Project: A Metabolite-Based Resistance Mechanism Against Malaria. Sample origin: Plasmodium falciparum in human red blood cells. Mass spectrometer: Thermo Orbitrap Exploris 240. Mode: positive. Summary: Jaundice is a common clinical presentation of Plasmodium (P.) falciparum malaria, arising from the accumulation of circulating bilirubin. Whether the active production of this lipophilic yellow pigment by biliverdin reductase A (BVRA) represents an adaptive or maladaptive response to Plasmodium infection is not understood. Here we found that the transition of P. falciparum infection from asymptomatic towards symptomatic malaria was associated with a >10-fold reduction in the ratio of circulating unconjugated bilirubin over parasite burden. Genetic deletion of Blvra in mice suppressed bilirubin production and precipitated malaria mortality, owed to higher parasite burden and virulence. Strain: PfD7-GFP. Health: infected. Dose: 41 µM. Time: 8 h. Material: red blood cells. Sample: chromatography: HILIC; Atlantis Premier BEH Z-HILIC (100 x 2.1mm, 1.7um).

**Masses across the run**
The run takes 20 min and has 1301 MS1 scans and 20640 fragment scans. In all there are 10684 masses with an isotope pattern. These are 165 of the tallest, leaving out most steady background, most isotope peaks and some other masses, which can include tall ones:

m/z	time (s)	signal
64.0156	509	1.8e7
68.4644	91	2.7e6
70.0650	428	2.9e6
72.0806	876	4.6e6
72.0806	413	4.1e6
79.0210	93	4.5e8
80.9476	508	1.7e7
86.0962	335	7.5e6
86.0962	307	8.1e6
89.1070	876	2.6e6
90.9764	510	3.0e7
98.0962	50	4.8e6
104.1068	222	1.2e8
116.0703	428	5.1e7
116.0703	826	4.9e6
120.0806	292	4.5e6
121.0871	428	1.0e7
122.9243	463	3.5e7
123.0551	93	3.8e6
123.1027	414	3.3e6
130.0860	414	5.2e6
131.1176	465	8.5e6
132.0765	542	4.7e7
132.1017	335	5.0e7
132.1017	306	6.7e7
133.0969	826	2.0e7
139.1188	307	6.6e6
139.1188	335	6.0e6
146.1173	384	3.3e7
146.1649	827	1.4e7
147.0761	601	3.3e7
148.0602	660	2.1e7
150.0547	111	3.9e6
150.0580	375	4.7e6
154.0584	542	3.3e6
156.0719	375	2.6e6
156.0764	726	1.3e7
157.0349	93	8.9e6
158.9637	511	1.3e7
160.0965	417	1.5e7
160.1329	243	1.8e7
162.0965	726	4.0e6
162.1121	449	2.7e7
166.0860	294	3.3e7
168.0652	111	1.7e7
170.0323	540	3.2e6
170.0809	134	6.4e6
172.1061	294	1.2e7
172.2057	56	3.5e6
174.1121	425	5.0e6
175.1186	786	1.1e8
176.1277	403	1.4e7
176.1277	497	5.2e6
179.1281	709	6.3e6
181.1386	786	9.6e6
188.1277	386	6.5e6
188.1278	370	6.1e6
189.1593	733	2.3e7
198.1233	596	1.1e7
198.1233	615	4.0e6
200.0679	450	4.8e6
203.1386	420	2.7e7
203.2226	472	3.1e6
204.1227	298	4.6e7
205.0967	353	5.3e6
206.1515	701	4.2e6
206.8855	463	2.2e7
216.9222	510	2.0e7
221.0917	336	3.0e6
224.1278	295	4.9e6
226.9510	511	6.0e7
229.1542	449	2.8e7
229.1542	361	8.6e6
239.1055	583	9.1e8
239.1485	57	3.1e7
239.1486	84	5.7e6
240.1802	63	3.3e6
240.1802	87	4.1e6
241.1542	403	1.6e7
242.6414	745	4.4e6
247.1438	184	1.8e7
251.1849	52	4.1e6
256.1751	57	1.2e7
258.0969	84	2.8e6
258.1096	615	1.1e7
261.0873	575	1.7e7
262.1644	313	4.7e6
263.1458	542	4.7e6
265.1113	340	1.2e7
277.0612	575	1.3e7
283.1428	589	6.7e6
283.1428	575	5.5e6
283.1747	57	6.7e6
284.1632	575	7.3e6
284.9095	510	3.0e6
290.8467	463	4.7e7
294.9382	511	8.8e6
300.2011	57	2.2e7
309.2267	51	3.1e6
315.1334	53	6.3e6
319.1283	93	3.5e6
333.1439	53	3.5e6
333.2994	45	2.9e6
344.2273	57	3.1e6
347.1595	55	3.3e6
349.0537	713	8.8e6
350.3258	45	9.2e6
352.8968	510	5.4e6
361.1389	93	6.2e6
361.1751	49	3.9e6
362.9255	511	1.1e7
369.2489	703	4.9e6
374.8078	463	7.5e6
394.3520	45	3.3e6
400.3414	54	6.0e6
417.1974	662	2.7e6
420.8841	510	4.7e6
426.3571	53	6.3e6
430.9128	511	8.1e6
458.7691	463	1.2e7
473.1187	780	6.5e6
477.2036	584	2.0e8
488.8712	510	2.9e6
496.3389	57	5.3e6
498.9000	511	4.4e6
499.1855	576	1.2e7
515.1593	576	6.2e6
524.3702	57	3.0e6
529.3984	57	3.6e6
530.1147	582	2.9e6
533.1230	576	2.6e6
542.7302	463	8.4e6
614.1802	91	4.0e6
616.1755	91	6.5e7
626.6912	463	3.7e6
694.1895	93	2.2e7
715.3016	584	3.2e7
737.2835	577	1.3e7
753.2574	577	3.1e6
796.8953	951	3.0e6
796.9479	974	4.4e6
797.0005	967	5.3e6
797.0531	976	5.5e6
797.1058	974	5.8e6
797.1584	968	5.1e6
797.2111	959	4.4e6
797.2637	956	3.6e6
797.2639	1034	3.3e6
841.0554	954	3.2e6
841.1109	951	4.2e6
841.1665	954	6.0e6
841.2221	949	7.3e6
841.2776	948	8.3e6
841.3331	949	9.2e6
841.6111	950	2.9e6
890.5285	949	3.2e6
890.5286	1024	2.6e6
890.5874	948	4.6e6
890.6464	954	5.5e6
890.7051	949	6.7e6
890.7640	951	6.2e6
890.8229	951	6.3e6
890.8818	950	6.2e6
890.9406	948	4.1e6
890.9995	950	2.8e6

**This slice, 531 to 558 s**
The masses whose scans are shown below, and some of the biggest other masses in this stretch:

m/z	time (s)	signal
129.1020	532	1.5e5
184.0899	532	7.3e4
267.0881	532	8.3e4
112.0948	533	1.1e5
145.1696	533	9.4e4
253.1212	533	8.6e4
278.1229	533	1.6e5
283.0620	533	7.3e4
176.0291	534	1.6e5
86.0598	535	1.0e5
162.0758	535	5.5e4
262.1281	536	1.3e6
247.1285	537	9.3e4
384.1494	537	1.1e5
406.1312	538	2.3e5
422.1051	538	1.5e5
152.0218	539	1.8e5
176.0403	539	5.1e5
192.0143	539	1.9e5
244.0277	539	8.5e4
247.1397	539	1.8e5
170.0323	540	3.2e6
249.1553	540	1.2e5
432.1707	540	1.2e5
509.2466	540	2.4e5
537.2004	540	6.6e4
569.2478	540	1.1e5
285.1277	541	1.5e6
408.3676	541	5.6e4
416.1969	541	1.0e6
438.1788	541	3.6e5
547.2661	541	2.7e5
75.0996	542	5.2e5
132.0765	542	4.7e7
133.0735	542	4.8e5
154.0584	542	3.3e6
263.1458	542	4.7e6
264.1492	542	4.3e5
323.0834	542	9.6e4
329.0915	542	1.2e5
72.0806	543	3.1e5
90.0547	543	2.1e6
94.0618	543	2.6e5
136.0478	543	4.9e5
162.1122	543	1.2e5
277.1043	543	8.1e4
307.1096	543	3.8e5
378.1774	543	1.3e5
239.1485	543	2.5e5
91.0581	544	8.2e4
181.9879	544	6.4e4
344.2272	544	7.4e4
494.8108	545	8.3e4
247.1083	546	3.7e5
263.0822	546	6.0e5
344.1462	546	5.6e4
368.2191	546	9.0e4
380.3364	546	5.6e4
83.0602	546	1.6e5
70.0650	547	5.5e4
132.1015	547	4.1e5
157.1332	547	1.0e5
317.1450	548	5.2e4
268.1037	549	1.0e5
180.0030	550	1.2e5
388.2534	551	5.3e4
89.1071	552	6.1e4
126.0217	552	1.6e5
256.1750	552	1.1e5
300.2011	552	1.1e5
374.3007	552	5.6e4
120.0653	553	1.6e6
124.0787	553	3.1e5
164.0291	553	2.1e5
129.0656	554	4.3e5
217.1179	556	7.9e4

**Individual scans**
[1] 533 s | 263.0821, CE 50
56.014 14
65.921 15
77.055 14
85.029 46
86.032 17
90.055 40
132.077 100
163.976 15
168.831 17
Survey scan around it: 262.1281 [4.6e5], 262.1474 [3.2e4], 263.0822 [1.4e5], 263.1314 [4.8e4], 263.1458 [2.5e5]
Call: Composition C8H20KN2O3S+; not identified further. Another ion of the same compound would help confirm this. Some main peaks are unassigned, so the spectrum may be mixed. The spectrum may be mixed.

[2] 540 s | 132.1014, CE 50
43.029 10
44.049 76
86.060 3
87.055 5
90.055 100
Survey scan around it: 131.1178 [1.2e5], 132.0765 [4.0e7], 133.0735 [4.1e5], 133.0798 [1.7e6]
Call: Assigned product ions: 90.055 C3H8NO2+, 44.049 C2H6N+. Ion C6H14NO2+, likely [M+H]+ of C6H13NO2; structure open. Likely class: Carboxylic acids and derivatives.
Ranked candidates for C6H13NO2 [M+H]+: 2-(propan-2-ylamino)propanoic acid, CC(C)NC(C)C(=O)O: 0.18 | Leucine, CC(C)CC(N)C(=O)O: 0.04 | not listed: 0.78

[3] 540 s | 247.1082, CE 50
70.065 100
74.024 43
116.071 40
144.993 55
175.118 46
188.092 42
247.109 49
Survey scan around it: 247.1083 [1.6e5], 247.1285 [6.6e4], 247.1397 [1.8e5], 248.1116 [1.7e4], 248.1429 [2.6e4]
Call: Ion C8H20N2NaO3S+, likely [M+Na]+ of C8H20N2O3S; structure open. Likely class: Organic sulfonic acids and derivatives. A better scan would help confirm this. The spectrum may be mixed.
Ranked candidates for C8H20N2O3S [M+Na]+: 3-[3-aminopropyl(dimethyl)azaniumyl]propane-1-sulfonate, C[N+](C)(CCCN)CCCS(=O)(=O)[O-]: 0.26 | not listed: 0.74

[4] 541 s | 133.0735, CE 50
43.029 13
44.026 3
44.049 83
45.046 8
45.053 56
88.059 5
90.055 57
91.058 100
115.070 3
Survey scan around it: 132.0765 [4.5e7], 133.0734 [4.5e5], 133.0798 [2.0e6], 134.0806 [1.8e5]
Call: By mass alone: 90.055 C3H8NO2+, 44.049 C2H6N+. The spectrum may be mixed.

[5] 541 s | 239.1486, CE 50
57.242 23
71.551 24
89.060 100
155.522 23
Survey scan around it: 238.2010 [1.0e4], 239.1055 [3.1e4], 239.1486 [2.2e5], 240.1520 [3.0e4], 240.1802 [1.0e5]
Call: Composition C10H23O6+; not identified further. A better scan would help confirm this.
Ranked candidates for C10H22O6 [M+H]+: pentaethylene glycol, OCCOCCOCCOCCOCCO: 0.39 | not listed: 0.61

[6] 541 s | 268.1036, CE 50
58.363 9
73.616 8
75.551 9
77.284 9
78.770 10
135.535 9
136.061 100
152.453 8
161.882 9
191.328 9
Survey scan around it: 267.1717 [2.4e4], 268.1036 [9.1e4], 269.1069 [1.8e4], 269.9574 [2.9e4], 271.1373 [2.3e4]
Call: Composition C10H14N5O4+; not identified further. A better scan would help confirm this.
Ranked candidates for C10H13N5O4 [M+H]+: 2-(hydroxymethyl)-5-(2-imino-1H-purin-9-yl)oxolane-3,4-diol, N=c1nc2c(c[nH]1)ncn2C1OC(CO)C(O)C1O: 0.14 | Adenosine, Nc1ncnc2c1ncn2C1OC(CO)C(O)C1O: 0.05 | 2-(6-aminopurin-9-yl)oxane-3,4,5-triol, Nc1ncnc2c1ncn2C1OCC(O)C(O)C1O: 0.04 | Nc1nncc2c1ncn2C1OC(CO)C(O)C1O: 0.03 | not listed: 0.74

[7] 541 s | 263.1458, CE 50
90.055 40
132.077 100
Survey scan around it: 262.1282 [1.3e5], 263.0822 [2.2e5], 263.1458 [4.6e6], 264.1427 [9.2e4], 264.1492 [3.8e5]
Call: Assigned ions: 132.077 C4H10N3O2+, 90.055 C3H8NO2+. Composition C8H19N6O4+; not identified further. Likely class: Carboxylic acids and derivatives.

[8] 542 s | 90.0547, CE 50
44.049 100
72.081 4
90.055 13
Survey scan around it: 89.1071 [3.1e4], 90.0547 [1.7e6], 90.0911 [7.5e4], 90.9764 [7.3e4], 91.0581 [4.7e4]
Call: Elutes with scan 7, whose fragments include this mass, so it may be a piece formed before the scan. From this scan alone: Composition C3H8NO2+; not identified further. Likely class: Carboxylic acids and derivatives. May be an in-source fragment.

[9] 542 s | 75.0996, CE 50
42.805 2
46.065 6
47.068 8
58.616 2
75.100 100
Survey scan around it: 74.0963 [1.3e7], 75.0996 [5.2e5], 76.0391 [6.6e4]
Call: Composition C4H12N+; not identified further. What was isolated is the M+1 isotope of that ion.

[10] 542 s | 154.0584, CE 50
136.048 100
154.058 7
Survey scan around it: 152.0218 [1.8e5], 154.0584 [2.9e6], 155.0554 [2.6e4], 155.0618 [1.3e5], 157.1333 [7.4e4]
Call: Ion C4H9N3NaO2+, likely [M+Na]+ of C4H9N3O2; structure open. Likely class: Carboxylic acids and derivatives. A better scan would help confirm this.
Ranked candidates for C4H9N3O2 [M+Na]+: Creatine, CN(CC(=O)O)C(=N)N: 0.33 | 3-Guanidinopropionic acid, NC(N)=NCCC(=O)O: 0.03 | not listed: 0.64

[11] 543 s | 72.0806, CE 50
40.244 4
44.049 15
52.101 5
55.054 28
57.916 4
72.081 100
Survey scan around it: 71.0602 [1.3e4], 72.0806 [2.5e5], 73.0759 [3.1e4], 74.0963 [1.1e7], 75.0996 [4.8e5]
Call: Peaks explained: 55.054 C4H7+, 44.049 C2H6N+. Ion C4H10N+, likely [M+H]+ of C4H9N; structure open.
Ranked candidates for C4H9N [M+H]+: Pyrrolidine, C1CCNC1: 0.18 | not listed: 0.82

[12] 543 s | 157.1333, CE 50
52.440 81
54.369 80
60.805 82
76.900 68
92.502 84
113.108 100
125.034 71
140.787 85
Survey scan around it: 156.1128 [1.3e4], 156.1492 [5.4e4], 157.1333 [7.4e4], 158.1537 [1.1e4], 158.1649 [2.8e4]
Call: Composition C8H17N2O+; not identified further. A better scan would help confirm this. Some main peaks are unassigned, so the spectrum may be mixed.

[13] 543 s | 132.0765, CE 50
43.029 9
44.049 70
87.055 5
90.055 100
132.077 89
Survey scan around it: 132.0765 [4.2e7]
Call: Appears at about the same time as scan 10, and the two masses fit one molecule, C4H9N3O2, as [M+Na]+ there and [M+H]+ here. Assigned ions: 90.055 C3H8NO2+, 87.055 C3H7N2O+, 44.049 C2H6N+. C4H9N3O2, seen as [M+H]+. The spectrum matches Creatine, CN(CC(=O)O)C(=N)N (MSI level 2). (Organic acids and derivatives > Carboxylic acids and derivatives)

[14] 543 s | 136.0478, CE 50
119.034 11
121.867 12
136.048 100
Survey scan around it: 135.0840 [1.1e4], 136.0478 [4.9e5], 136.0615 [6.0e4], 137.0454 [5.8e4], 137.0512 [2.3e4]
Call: Appears at about the same time as scan 10, whose fragments include this mass, so it may be a piece formed before the scan. Going by this scan only: Composition C4H7N3NaO+; not identified further. Another ion of the same compound would help confirm this.

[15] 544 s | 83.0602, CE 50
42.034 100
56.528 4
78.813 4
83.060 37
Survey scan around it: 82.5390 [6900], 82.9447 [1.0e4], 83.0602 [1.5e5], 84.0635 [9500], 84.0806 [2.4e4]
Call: Composition C4H7N2+; not identified further. A better scan would help confirm this.

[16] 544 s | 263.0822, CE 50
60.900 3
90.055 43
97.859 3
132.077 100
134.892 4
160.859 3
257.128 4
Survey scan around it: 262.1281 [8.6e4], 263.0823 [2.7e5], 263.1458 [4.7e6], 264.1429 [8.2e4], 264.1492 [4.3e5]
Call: Elutes with scan 3, and the two masses fit one molecule, C8H20N2O3S, as [M+Na]+ there and [M+K]+ here. So this ion is probably C8H20KN2O3S+.

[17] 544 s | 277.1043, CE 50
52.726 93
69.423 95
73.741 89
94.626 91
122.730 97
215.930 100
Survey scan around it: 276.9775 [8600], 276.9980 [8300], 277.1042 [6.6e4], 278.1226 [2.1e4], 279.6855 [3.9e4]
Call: Tentative composition C10H22KO6+. Another ion of the same compound would help confirm this. Some main peaks are unassigned, so the spectrum may be mixed.

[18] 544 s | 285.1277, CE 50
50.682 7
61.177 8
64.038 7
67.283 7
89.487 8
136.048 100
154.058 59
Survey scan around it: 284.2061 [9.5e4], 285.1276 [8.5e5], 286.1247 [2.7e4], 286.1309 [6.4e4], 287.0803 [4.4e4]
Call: Appears at about the same time as scan 13, and together they fit one molecule, C4H9N3O2, as [M+H]+ there and [2M+Na]+ here. That would make the ion C8H18N6NaO4+.

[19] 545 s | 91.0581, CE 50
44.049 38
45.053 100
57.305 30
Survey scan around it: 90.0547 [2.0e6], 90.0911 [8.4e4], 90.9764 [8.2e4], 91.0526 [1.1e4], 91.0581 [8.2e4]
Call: Composition C3H8NO2+; not identified further. What was isolated is the M+1 isotope of that ion. The spectrum may be mixed.

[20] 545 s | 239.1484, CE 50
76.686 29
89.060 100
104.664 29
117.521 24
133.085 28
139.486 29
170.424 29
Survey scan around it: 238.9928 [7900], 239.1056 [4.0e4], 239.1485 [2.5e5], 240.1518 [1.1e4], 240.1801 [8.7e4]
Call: Composition C10H23O6+; not identified further. A better scan would help confirm this. Some main peaks are unassigned, so the spectrum may be mixed.

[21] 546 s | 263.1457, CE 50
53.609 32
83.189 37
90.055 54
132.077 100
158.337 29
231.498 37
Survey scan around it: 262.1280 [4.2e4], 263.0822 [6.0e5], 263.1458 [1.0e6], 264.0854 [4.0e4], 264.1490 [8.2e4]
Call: Comes out with scan 13, and the two masses fit one molecule, C4H9N3O2, as [M+H]+ there and [2M+H]+ here. The ion is then C8H19N6O4+.

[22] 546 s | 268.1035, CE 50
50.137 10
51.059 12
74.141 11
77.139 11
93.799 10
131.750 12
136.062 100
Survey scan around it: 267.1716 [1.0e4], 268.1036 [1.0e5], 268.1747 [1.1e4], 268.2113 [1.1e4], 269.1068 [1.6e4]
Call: Composition C10H14N5O4+; not identified further. A better scan would help confirm this.
Ranked candidates for C10H13N5O4 [M+H]+: 2-(hydroxymethyl)-5-(2-imino-1H-purin-9-yl)oxolane-3,4-diol, N=c1nc2c(c[nH]1)ncn2C1OC(CO)C(O)C1O: 0.13 | Adenosine, Nc1ncnc2c1ncn2C1OC(CO)C(O)C1O: 0.04 | 2-(6-aminopurin-9-yl)oxane-3,4,5-triol, Nc1ncnc2c1ncn2C1OCC(O)C(O)C1O: 0.04 | not listed: 0.79

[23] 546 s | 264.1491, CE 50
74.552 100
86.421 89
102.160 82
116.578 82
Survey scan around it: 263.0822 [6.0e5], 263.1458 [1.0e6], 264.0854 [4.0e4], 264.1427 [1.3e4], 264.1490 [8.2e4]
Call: Composition C8H19N6O4+; not identified further. What was isolated is the M+1 isotope of that ion.

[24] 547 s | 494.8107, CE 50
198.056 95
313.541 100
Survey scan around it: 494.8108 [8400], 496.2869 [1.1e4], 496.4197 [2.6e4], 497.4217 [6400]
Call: Reads as inorganic or metal-containing ion. A better scan would help confirm this.

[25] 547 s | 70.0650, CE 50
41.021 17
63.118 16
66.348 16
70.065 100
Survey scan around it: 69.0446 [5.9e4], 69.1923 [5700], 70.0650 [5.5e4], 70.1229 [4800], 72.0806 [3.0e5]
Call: Composition C4H8N+; not identified further. May be an in-source fragment.

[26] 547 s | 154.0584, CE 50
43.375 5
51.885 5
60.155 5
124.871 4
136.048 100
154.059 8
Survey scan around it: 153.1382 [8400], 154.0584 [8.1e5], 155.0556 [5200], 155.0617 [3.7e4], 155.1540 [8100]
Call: Comes out with scan 13, and the two masses fit one molecule, C4H9N3O2, as [M+H]+ there and [M+Na]+ here. So this ion is probably C4H9N3NaO2+.
Ranked candidates for C4H9N3O2 [M+Na]+: Creatine, CN(CC(=O)O)C(=N)N: 0.32 | not listed: 0.68

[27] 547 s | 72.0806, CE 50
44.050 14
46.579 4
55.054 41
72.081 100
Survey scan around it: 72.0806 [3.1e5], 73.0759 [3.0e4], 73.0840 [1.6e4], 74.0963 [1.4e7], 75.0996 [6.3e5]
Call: Peaks explained: 55.054 C4H7+, 44.050 C2H6N+. Ion C4H10N+, likely [M+H]+ of C4H9N; structure open.
Ranked candidates: Pyrrolidine, C1CCNC1 as [M+H]+: 0.22 | 1-aminobutan-2-ol, CCC(O)CN as [M+H-H2O]+: 0.03 | not listed: 0.75

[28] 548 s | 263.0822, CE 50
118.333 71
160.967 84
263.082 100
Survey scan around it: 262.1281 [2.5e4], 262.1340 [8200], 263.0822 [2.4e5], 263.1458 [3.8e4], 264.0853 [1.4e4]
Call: Comes out with scan 3, and the two masses fit one molecule, C8H20N2O3S, as [M+Na]+ there and [M+K]+ here. So this ion is probably C8H20KN2O3S+.

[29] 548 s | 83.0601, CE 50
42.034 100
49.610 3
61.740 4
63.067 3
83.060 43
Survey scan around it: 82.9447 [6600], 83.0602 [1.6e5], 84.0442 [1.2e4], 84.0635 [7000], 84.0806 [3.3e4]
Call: Composition C4H7N2+; not identified further. A better scan would help confirm this.

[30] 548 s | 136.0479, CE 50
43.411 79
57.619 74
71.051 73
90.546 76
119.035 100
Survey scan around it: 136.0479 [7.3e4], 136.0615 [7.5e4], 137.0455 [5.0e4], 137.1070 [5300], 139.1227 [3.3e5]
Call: Comes out with scan 10, which has this ion among its fragments, so it may be a piece broken off in the ion source. From this scan alone: Composition C4H7N3NaO+; not identified further. Another ion of the same compound would help confirm this. The spectrum may be mixed.

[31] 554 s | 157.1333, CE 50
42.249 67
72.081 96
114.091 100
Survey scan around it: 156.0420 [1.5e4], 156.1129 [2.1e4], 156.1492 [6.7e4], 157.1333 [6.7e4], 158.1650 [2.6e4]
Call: Assigned ions: 114.091 C6H12NO+, 72.081 C4H10N+. Ion C8H17N2O+, likely [M+H]+ of C8H16N2O; structure open. Likely class: Carboxylic acids and derivatives.

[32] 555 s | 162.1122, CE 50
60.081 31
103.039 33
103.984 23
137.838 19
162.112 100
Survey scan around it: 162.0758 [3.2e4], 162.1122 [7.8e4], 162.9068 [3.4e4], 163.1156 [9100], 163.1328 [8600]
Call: Peaks explained: 103.039 C4H7O3+, 60.081 C3H10N+. Composition C7H16NO3+; not identified further.

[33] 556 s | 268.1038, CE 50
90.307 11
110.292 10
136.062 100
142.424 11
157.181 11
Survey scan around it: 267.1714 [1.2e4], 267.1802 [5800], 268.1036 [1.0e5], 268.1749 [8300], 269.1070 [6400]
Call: Composition C10H14N5O4+; not identified further. A better scan would help confirm this.
Ranked candidates for C10H13N5O4 [M+H]+: 2-(hydroxymethyl)-5-(2-imino-1H-purin-9-yl)oxolane-3,4-diol, N=c1nc2c(c[nH]1)ncn2C1OC(CO)C(O)C1O: 0.15 | Adenosine, Nc1ncnc2c1ncn2C1OC(CO)C(O)C1O: 0.05 | Nc1nncc2c1ncn2C1OC(CO)C(O)C1O: 0.04 | not listed: 0.76

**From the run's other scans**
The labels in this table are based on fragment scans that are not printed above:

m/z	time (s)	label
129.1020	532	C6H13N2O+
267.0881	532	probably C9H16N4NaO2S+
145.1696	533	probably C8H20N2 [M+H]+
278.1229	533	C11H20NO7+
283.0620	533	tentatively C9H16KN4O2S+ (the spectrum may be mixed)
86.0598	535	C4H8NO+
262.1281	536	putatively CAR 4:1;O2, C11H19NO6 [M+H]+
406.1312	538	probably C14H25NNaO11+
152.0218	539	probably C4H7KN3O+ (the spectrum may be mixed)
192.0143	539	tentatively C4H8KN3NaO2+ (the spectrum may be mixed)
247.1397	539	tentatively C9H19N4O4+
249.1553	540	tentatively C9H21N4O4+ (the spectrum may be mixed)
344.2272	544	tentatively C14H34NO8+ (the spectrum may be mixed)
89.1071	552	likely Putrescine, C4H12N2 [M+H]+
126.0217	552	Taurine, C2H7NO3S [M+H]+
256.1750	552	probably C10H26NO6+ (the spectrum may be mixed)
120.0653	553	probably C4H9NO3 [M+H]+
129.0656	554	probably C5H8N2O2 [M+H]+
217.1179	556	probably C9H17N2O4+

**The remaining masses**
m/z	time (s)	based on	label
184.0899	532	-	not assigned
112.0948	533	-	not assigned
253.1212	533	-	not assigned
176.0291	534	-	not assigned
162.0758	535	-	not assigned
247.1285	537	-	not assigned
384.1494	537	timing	probably [M+H]+ of the molecule that gives 406.1312 (C14H25NO11)
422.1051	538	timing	probably [M+K]+ of the molecule that gives 406.1312 (C14H25NO11)
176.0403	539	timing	probably [M+2Na-H]+ of the molecule that gives 132.0765 (putatively Creatine)
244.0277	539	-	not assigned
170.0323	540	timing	probably [M+K]+ of the molecule that gives 132.0765 (putatively Creatine)
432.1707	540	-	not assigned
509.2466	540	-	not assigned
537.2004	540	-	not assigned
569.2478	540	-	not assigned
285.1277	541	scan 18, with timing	probably [2M+Na]+ of the molecule that gives 132.0765 (putatively Creatine)
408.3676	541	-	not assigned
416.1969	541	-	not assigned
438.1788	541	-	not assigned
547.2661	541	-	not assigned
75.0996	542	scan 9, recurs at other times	perhaps an isotope peak of C4H12N+ (perhaps background, or a peak's tail)
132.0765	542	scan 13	putatively Creatine, C4H9N3O2 [M+H]+
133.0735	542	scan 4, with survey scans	probably an isotope peak of 132.0765
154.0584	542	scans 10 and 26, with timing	probably [M+Na]+ of the molecule that gives 132.0765 (putatively Creatine)
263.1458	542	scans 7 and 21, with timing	probably [2M+H]+ of the molecule that gives 132.0765 (putatively Creatine)
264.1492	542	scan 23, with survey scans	probably an isotope peak of 263.1458
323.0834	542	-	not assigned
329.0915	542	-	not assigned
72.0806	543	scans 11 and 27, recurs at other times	probably C4H9N [M+H]+ (perhaps background, or a peak's tail)
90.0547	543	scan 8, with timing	C3H8NO2+, probably an in-source fragment of the molecule that gives 132.0765 (putatively Creatine)
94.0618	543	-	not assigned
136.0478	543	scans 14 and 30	probably C4H7N3NaO+
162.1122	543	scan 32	C7H16NO3+
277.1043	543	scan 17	tentatively C10H22KO6+ (the spectrum may be mixed)
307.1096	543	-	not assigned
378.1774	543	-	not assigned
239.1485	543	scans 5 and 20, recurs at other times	probably C10H23O6+ (perhaps background, or a peak's tail)
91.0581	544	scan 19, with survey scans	probably an isotope peak of 90.0547
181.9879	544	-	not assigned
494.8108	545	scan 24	probably an inorganic or metal-containing ion
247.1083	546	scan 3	probably C8H20N2O3S [M+Na]+ (the spectrum may be mixed)
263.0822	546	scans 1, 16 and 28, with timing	probably [M+K]+ of the molecule that gives 247.1083 (C8H20N2O3S)
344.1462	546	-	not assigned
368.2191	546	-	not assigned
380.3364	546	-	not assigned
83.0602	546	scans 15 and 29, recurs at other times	probably C4H7N2+ (perhaps background, or a peak's tail)
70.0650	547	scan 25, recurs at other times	probably C4H8N+ (perhaps background, or a peak's tail)
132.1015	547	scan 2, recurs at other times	probably C6H13NO2 [M+H]+ (perhaps background, or a peak's tail)
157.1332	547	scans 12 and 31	probably C8H16N2O [M+H]+
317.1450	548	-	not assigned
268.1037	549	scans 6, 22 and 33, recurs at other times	probably C10H14N5O4+ (perhaps background, or a peak's tail)
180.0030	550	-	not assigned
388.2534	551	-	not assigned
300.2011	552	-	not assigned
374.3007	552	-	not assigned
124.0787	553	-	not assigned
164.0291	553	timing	probably [M+2Na-H]+ of the molecule that gives 120.0653 (C4H9NO3)

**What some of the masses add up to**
- At 538 s, 3 masses probably come from one molecule, C14H25NO11: 406.1312 [M+Na]+, 384.1494 [M+H]+ and 422.1051 [M+K]+.
- At 542 s, 7 masses probably come from one molecule, putatively Creatine (C4H9N3O2): 132.0765 [M+H]+, 154.0584 [M+Na]+, 170.0323 [M+K]+, 176.0403 [M+2Na-H]+, 263.1458 [2M+H]+, 285.1277 [2M+Na]+ and 90.0547 fragment.
- At 546 s, 2 masses probably come from one molecule, C8H20N2O3S: 247.1083 [M+Na]+ and 263.0822 [M+K]+.
- At 553 s, 2 masses probably come from one molecule, C4H9NO3: 120.0653 [M+H]+ and 164.0291 [M+2Na-H]+.